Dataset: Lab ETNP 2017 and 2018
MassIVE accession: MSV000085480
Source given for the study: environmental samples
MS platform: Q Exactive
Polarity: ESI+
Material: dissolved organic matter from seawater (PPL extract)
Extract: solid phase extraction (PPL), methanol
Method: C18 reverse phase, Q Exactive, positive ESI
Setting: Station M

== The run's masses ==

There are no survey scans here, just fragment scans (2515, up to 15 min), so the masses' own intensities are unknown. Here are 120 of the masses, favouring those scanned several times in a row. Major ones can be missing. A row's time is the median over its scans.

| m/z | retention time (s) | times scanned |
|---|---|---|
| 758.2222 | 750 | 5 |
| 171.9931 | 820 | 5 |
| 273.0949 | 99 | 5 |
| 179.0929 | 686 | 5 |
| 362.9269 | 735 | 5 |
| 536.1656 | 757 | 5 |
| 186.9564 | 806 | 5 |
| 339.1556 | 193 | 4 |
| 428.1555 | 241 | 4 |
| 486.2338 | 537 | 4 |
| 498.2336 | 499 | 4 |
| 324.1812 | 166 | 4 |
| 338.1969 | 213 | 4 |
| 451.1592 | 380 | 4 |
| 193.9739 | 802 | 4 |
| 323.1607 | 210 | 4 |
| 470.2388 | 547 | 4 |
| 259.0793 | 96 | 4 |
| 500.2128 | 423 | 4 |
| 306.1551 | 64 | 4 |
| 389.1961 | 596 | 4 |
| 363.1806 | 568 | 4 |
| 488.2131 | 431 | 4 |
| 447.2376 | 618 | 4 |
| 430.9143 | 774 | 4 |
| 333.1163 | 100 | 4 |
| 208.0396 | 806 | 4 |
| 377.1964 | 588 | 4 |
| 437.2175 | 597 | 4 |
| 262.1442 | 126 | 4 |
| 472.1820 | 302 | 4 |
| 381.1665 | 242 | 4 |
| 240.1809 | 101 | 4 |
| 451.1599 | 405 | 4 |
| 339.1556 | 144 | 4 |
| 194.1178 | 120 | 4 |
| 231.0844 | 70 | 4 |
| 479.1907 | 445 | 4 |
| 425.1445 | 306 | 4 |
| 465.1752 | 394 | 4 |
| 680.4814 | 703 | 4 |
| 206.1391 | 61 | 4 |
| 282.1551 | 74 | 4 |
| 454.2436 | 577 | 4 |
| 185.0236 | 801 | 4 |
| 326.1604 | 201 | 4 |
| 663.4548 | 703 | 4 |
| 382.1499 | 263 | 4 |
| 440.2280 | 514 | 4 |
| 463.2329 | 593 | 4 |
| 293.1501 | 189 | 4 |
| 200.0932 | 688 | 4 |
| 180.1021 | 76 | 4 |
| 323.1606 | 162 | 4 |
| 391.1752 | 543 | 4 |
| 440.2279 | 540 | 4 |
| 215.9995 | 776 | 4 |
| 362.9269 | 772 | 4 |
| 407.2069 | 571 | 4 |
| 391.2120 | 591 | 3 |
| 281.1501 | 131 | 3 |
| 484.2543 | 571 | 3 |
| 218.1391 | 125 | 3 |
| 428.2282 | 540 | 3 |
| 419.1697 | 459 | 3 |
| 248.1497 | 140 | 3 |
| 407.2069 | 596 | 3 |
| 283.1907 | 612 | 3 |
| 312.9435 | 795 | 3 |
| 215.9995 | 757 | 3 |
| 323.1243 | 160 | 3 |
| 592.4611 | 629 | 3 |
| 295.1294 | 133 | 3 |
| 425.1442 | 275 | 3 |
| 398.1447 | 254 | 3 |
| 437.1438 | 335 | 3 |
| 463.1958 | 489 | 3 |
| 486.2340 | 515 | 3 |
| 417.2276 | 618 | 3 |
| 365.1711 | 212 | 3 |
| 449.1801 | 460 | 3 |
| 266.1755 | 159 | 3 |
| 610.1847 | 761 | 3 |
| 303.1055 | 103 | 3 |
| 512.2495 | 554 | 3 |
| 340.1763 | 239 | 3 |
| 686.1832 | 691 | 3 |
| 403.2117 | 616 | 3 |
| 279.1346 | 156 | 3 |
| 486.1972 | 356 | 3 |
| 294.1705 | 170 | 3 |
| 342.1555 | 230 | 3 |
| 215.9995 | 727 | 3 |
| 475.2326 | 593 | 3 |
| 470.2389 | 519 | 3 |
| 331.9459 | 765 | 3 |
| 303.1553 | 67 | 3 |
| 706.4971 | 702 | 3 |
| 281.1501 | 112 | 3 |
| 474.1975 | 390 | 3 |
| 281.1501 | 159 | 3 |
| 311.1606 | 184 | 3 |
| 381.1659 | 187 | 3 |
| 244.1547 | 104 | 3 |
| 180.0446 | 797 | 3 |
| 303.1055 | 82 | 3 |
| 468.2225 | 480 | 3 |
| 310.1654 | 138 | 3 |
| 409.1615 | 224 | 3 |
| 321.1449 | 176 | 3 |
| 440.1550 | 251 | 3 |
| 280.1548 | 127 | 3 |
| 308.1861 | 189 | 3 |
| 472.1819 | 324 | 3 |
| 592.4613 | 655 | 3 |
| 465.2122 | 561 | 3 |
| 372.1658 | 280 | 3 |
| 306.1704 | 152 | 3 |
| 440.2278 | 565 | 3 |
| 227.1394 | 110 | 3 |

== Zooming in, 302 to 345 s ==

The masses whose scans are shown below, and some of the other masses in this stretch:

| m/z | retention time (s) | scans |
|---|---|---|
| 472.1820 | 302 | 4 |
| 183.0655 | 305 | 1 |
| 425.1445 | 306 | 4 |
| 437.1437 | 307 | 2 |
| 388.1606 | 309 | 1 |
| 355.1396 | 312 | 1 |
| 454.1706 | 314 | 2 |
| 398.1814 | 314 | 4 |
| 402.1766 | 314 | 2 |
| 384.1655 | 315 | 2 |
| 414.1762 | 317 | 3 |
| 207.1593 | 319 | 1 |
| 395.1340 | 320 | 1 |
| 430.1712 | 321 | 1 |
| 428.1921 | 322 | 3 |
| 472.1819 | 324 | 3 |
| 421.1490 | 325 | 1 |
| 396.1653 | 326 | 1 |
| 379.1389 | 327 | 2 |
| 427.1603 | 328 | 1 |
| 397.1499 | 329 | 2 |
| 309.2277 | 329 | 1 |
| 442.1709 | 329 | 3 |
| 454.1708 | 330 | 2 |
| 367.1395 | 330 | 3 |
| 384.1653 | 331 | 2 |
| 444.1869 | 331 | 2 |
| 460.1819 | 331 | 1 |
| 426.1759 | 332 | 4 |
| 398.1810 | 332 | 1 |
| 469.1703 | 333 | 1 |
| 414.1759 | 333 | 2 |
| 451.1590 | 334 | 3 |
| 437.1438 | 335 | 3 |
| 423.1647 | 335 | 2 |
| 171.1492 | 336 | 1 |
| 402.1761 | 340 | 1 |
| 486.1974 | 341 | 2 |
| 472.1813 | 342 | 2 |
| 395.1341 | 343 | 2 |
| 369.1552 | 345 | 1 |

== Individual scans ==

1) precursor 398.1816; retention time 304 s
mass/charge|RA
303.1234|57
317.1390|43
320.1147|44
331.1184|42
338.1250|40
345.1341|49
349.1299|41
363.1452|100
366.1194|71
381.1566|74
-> The ion is C19H28NO8+. Confidence 0.99.

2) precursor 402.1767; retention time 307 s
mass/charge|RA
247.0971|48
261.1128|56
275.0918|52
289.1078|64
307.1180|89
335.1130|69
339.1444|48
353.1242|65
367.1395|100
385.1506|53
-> Peaks explained: 367.1395 C18H23O8+, 335.1130 C17H19O7+, 307.1180 C16H19O6+. C18H28NO9+; most likely C18H24O9 as [M+NH4]+. No structure assigned. Confidence 0.96.

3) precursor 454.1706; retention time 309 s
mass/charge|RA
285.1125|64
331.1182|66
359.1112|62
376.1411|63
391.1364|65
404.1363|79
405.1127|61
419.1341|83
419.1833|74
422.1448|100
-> Assigned product ions: 422.1448 C20H24NO9+, 419.1341 C21H23O9+, 376.1411 C19H22NO7+, 331.1182 C18H19O6+, 285.1125 C17H17O4+. The ion is C21H28NO10+. Confidence 0.91.

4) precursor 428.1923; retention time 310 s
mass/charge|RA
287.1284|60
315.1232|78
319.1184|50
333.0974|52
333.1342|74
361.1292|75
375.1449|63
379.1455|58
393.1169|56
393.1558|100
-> Peaks explained: 393.1558 C20H25O8+, 361.1292 C19H21O7+, 315.1232 C18H19O5+. The ion is C20H30NO9+. Confidence 1.00.

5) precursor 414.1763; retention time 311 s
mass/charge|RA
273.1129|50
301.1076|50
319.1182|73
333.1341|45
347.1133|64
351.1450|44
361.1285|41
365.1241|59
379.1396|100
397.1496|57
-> Fragments: 379.1396 C19H23O8+, 347.1133 C18H19O7+, 319.1182 C17H19O6+. C19H28NO9+; most likely C19H24O9 as [M+NH4]+. No structure assigned. Confidence 0.95.

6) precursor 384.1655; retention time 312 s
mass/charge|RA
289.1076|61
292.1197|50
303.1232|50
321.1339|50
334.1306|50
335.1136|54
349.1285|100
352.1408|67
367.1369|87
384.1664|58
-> Fragment formulas: 352.1408 C17H22NO7+, 349.1285 C18H21O7+, 289.1076 C16H17O5+. The ion is C18H26NO8+. Confidence 1.00.

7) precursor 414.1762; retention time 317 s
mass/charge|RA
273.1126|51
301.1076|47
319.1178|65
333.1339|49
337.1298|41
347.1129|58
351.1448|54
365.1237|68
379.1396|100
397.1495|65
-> Peaks explained: 397.1495 C19H25O9+, 379.1396 C19H23O8+, 365.1237 C18H21O8+. C19H28NO9+; most likely C19H24O9 as [M+NH4]+. No structure assigned. Confidence 0.95.

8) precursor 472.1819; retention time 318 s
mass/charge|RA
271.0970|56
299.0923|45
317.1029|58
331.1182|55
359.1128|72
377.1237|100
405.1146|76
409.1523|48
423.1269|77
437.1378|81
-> Peaks explained: 377.1237 C19H21O8+, 359.1128 C19H19O7+, 331.1182 C18H19O6+. C21H30NO11+; most likely C21H26O11 as [M+NH4]+. No structure assigned. Confidence 0.95.

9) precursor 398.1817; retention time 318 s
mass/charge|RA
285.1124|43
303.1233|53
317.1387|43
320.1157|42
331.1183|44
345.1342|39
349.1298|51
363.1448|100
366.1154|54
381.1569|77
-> Fragment formulas: 363.1448 C19H23O7+, 349.1298 C18H21O7+, 303.1233 C17H19O5+. The ion is C19H28NO8+. Confidence 0.99.

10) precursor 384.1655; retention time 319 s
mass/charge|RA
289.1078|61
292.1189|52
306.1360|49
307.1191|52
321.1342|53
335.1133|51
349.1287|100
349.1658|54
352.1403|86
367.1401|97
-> Fragment formulas: 367.1401 C18H23O8+, 352.1403 C17H22NO7+, 349.1287 C18H21O7+, 289.1078 C16H17O5+. The ion is C18H26NO8+. Confidence 1.00.

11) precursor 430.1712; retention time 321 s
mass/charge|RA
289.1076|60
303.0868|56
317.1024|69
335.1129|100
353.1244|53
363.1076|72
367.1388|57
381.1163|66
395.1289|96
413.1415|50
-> C19H28NO10+; most likely C19H24O10 as [M+NH4]+. No structure assigned. Confidence 0.94.

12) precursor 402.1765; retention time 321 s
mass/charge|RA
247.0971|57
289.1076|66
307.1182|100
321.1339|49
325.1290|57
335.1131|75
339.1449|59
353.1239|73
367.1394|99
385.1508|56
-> Fragment formulas: 367.1394 C18H23O8+, 335.1131 C17H19O7+, 307.1182 C16H19O6+. C18H28NO9+; most likely C18H24O9 as [M+NH4]+. No structure assigned. Confidence 0.95.

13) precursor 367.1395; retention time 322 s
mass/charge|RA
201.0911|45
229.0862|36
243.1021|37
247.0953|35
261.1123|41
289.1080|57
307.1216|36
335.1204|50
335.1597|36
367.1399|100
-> Peaks explained: 289.1080 C16H17O5+, 201.0911 C13H13O2+. C18H23O8+; most likely C18H22O8 as [M+H]+. No structure assigned. Confidence 0.92.

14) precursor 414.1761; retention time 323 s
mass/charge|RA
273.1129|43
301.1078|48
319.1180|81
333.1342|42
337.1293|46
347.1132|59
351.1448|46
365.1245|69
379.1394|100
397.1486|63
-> Assigned ions: 379.1394 C19H23O8+, 319.1180 C17H19O6+. The ion is C19H28NO9+. Confidence 1.00.

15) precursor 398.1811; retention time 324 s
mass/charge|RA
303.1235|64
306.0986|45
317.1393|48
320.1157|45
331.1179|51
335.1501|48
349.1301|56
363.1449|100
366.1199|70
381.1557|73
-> Assigned ions: 381.1557 C19H25O8+, 363.1449 C19H23O7+, 349.1301 C18H21O7+, 335.1501 C18H23O6+, 331.1179 C18H19O6+, 303.1235 C17H19O5+. The ion is C19H28NO8+. Confidence 0.99.

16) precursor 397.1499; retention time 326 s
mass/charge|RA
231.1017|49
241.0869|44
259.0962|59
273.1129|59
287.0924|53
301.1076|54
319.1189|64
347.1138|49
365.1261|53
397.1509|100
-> Peaks explained: 319.1189 C17H19O6+, 301.1076 C17H17O5+, 273.1129 C16H17O4+, 259.0962 C15H15O4+. C19H25O9+; most likely C19H24O9 as [M+H]+. No structure assigned. Confidence 0.97.

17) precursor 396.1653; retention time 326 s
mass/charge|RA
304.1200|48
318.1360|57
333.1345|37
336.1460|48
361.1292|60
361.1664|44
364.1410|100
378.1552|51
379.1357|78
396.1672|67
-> Mass differences fit H2O to 378.1552, H2O + NH3 to 361.1292. Assigned ions: 364.1410 C18H22NO7+, 361.1292 C19H21O7+. The ion is C19H26NO8+.

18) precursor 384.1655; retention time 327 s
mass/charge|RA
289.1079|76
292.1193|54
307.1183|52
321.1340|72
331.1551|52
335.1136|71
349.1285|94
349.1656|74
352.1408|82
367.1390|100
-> Fragment formulas: 367.1390 C18H23O8+, 352.1408 C17H22NO7+, 349.1285 C18H21O7+, 335.1136 C17H19O7+, 321.1340 C17H21O6+, 289.1079 C16H17O5+. The ion is C18H26NO8+. Confidence 1.00.

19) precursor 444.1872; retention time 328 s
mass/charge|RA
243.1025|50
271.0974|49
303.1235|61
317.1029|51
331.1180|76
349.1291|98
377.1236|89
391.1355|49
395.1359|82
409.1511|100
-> C20H30NO10+; most likely C20H26O10 as [M+NH4]+. No structure assigned. Confidence 0.95.

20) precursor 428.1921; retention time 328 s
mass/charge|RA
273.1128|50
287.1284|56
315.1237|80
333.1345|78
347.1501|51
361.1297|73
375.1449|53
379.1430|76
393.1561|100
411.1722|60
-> Fragment formulas: 393.1561 C20H25O8+, 375.1449 C20H23O7+, 361.1297 C19H21O7+, 333.1345 C18H21O6+, 315.1237 C18H19O5+, 287.1284 C17H19O4+. The ion is C20H30NO9+. Confidence 1.00.

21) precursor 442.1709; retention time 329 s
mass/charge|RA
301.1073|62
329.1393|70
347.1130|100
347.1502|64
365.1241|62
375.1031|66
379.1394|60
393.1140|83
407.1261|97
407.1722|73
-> The ion is C20H28NO10+. Another ion of the same compound would help confirm this. Confidence 0.96.

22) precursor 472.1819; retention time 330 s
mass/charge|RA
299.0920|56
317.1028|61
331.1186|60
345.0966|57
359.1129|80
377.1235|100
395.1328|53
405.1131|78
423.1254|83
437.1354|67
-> Fragments: 377.1235 C19H21O8+, 359.1129 C19H19O7+. The ion is C21H30NO11+. Confidence 0.99.

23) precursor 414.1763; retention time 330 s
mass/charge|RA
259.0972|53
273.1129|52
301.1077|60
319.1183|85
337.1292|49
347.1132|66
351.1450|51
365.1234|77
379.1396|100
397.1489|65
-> Assigned ions: 379.1396 C19H23O8+, 365.1234 C18H21O8+, 319.1183 C17H19O6+. The ion is C19H28NO9+. Confidence 1.00.

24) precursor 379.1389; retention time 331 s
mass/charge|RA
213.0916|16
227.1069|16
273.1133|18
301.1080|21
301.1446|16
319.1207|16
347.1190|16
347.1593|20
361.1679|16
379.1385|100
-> Assigned ions: 301.1080 C17H17O5+, 273.1133 C16H17O4+, 227.1069 C15H15O2+, 213.0916 C14H13O2+. The ion is C19H23O8+. Confidence 1.00.

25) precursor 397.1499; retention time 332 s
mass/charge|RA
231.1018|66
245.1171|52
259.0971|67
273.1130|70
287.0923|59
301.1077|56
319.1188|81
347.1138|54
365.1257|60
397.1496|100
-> Peaks explained: 319.1188 C17H19O6+, 273.1130 C16H17O4+, 259.0971 C15H15O4+, 231.1018 C14H15O3+. C19H25O9+; most likely C19H24O9 as [M+H]+. No structure assigned. Confidence 0.96.

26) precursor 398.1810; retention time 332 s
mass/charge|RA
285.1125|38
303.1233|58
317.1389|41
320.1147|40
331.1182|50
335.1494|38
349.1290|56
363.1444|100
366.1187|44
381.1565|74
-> Assigned ions: 381.1565 C19H25O8+, 363.1444 C19H23O7+, 349.1290 C18H21O7+, 303.1233 C17H19O5+. The ion is C19H28NO8+. Confidence 0.99.

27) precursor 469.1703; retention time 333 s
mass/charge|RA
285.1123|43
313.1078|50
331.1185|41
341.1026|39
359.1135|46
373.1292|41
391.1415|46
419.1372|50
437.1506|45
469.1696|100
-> Fragments: 373.1292 C20H21O7+, 359.1135 C19H19O7+, 341.1026 C19H17O6+, 331.1185 C18H19O6+, 285.1123 C17H17O4+. Best ion formula, uncertain: C22H29O11+. Confidence 0.59.

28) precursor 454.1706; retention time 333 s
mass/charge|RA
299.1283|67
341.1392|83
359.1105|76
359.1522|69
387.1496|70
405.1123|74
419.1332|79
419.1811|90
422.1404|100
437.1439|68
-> Mass differences fit NH3 to 437.1439, H2O + NH3 to 419.1332. Fragments: 437.1439 C21H25O10+, 419.1332 C21H23O9+, 341.1392 C20H21O5+. The ion is C21H28NO10+.

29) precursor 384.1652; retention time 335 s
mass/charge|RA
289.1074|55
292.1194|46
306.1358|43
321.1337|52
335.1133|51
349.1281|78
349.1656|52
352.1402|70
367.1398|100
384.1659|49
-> Assigned product ions: 367.1398 C18H23O8+, 352.1402 C17H22NO7+, 349.1281 C18H21O7+, 289.1074 C16H17O5+. The ion is C18H26NO8+. Confidence 1.00.

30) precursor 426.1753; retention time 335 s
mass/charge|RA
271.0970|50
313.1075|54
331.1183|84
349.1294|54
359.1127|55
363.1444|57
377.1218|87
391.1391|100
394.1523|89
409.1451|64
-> Fragment formulas: 391.1391 C20H23O8+, 363.1444 C19H23O7+, 359.1127 C19H19O7+, 331.1183 C18H19O6+. The ion is C20H28NO9+. Confidence 0.98.

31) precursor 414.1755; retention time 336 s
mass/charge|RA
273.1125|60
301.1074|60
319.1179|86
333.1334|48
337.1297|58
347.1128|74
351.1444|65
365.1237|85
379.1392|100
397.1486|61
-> Fragments: 379.1392 C19H23O8+, 319.1179 C17H19O6+. C19H28NO9+; most likely C19H24O9 as [M+NH4]+. No structure assigned. Confidence 0.97.

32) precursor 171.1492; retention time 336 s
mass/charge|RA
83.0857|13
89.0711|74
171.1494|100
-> Fragments: 89.0711 C3H9N2O+, 83.0857 C6H11+. C9H19N2O+; most likely C9H18N2O as [M+H]+. No structure assigned. Confidence 0.94.
Ranked candidates for C9H18N2O [M+H]+:
  2-amino-N-cyclohexylpropanamide, CC(N)C(=O)NC1CCCCC1, p=8%
  2-(methylamino)-N-(1-methylcyclopentyl)acetamide, CNCC(=O)NC1(C)CCCC1, p=4%
  1-Cyclohexyl-3-ethylurea, CCNC(=O)NC1CCCCC1, p=4%
  something else, p=84%

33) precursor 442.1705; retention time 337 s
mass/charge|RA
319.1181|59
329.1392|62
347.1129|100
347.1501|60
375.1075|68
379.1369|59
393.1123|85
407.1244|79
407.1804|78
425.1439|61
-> Mass differences fit NH3 to 425.1439. Best ion formula, uncertain: C20H28NO10+. Another ion of the same compound would help confirm this. Confidence 0.88.

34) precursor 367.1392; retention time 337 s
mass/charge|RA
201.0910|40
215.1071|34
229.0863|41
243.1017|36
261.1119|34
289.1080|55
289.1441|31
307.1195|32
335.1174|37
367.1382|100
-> Assigned ions: 289.1080 C16H17O5+, 243.1017 C15H15O3+, 229.0863 C14H13O3+, 201.0910 C13H13O2+. The ion is C18H23O8+. Confidence 1.00.

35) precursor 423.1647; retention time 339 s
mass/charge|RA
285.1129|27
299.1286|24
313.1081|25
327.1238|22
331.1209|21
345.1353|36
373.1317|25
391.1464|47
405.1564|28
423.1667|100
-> Fragments: 405.1564 C21H25O8+, 285.1129 C17H17O4+. C21H27O9+; most likely C21H26O9 as [M+H]+. No structure assigned. Confidence 0.85.

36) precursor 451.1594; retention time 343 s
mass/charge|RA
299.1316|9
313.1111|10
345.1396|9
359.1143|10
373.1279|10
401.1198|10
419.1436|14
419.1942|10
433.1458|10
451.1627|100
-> The ion is C22H27O10+. May be an in-source fragment.

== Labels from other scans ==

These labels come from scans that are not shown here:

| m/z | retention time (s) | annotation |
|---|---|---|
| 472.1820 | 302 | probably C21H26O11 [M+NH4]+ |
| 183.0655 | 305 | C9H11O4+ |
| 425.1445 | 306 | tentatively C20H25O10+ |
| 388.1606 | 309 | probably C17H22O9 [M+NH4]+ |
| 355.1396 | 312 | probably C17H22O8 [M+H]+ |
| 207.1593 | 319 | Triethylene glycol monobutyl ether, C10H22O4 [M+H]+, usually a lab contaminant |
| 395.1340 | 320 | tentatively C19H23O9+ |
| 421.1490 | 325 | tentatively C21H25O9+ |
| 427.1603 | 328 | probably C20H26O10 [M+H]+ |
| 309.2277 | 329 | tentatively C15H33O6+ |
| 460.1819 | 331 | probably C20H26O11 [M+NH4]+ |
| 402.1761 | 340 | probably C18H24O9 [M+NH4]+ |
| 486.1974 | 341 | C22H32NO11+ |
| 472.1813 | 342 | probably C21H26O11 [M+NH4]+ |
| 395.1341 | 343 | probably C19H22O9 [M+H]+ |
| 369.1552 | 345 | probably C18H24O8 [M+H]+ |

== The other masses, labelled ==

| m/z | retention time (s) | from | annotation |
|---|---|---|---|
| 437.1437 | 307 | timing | probably [M+H-H2O]+ of the molecule that gives 472.1820 (C21H26O11) |
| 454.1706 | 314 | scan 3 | C21H28NO10+ |
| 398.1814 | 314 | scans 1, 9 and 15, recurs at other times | C19H28NO8+ (perhaps background, or a peak's tail) |
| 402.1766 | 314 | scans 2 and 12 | probably C18H24O9 [M+NH4]+ |
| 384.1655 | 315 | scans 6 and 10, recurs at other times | C18H26NO8+ (perhaps background, or a peak's tail) |
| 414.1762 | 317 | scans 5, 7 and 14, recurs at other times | probably C19H24O9 [M+NH4]+ (perhaps background, or a peak's tail) |
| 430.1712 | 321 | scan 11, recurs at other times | probably C19H24O10 [M+NH4]+ (perhaps background, or a peak's tail) |
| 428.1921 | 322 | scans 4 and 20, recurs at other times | C20H30NO9+ (perhaps background, or a peak's tail) |
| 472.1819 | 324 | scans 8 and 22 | probably C21H26O11 [M+NH4]+ |
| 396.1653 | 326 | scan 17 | probably C19H26NO8+ |
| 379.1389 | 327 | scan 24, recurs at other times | C19H23O8+ (perhaps background, or a peak's tail) |
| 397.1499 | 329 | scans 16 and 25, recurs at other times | probably C19H24O9 [M+H]+ (perhaps background, or a peak's tail) |
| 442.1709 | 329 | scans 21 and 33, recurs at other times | probably C20H28NO10+ (perhaps background, or a peak's tail) |
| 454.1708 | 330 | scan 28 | probably C21H28NO10+ |
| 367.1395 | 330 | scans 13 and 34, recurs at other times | probably C18H22O8 [M+H]+ (perhaps background, or a peak's tail) |
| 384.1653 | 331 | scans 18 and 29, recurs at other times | C18H26NO8+ (perhaps background, or a peak's tail) |
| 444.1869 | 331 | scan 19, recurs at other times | probably C20H26O10 [M+NH4]+ (perhaps background, or a peak's tail) |
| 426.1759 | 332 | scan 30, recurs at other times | C20H28NO9+ (perhaps background, or a peak's tail) |
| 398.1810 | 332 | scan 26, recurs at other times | C19H28NO8+ (perhaps background, or a peak's tail) |
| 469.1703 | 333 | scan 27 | tentatively C22H29O11+ |
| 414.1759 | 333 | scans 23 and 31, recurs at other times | probably C19H24O9 [M+NH4]+ (perhaps background, or a peak's tail) |
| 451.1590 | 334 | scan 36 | probably C22H27O10+ |
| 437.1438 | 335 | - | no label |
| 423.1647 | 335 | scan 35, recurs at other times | probably C21H26O9 [M+H]+ (perhaps background, or a peak's tail) |
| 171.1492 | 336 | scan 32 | probably C9H18N2O [M+H]+ |

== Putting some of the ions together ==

- At 302 s, 2 masses probably come from one molecule, C21H26O11: 472.1820 [M+NH4]+ and 437.1437 [M+H-H2O]+.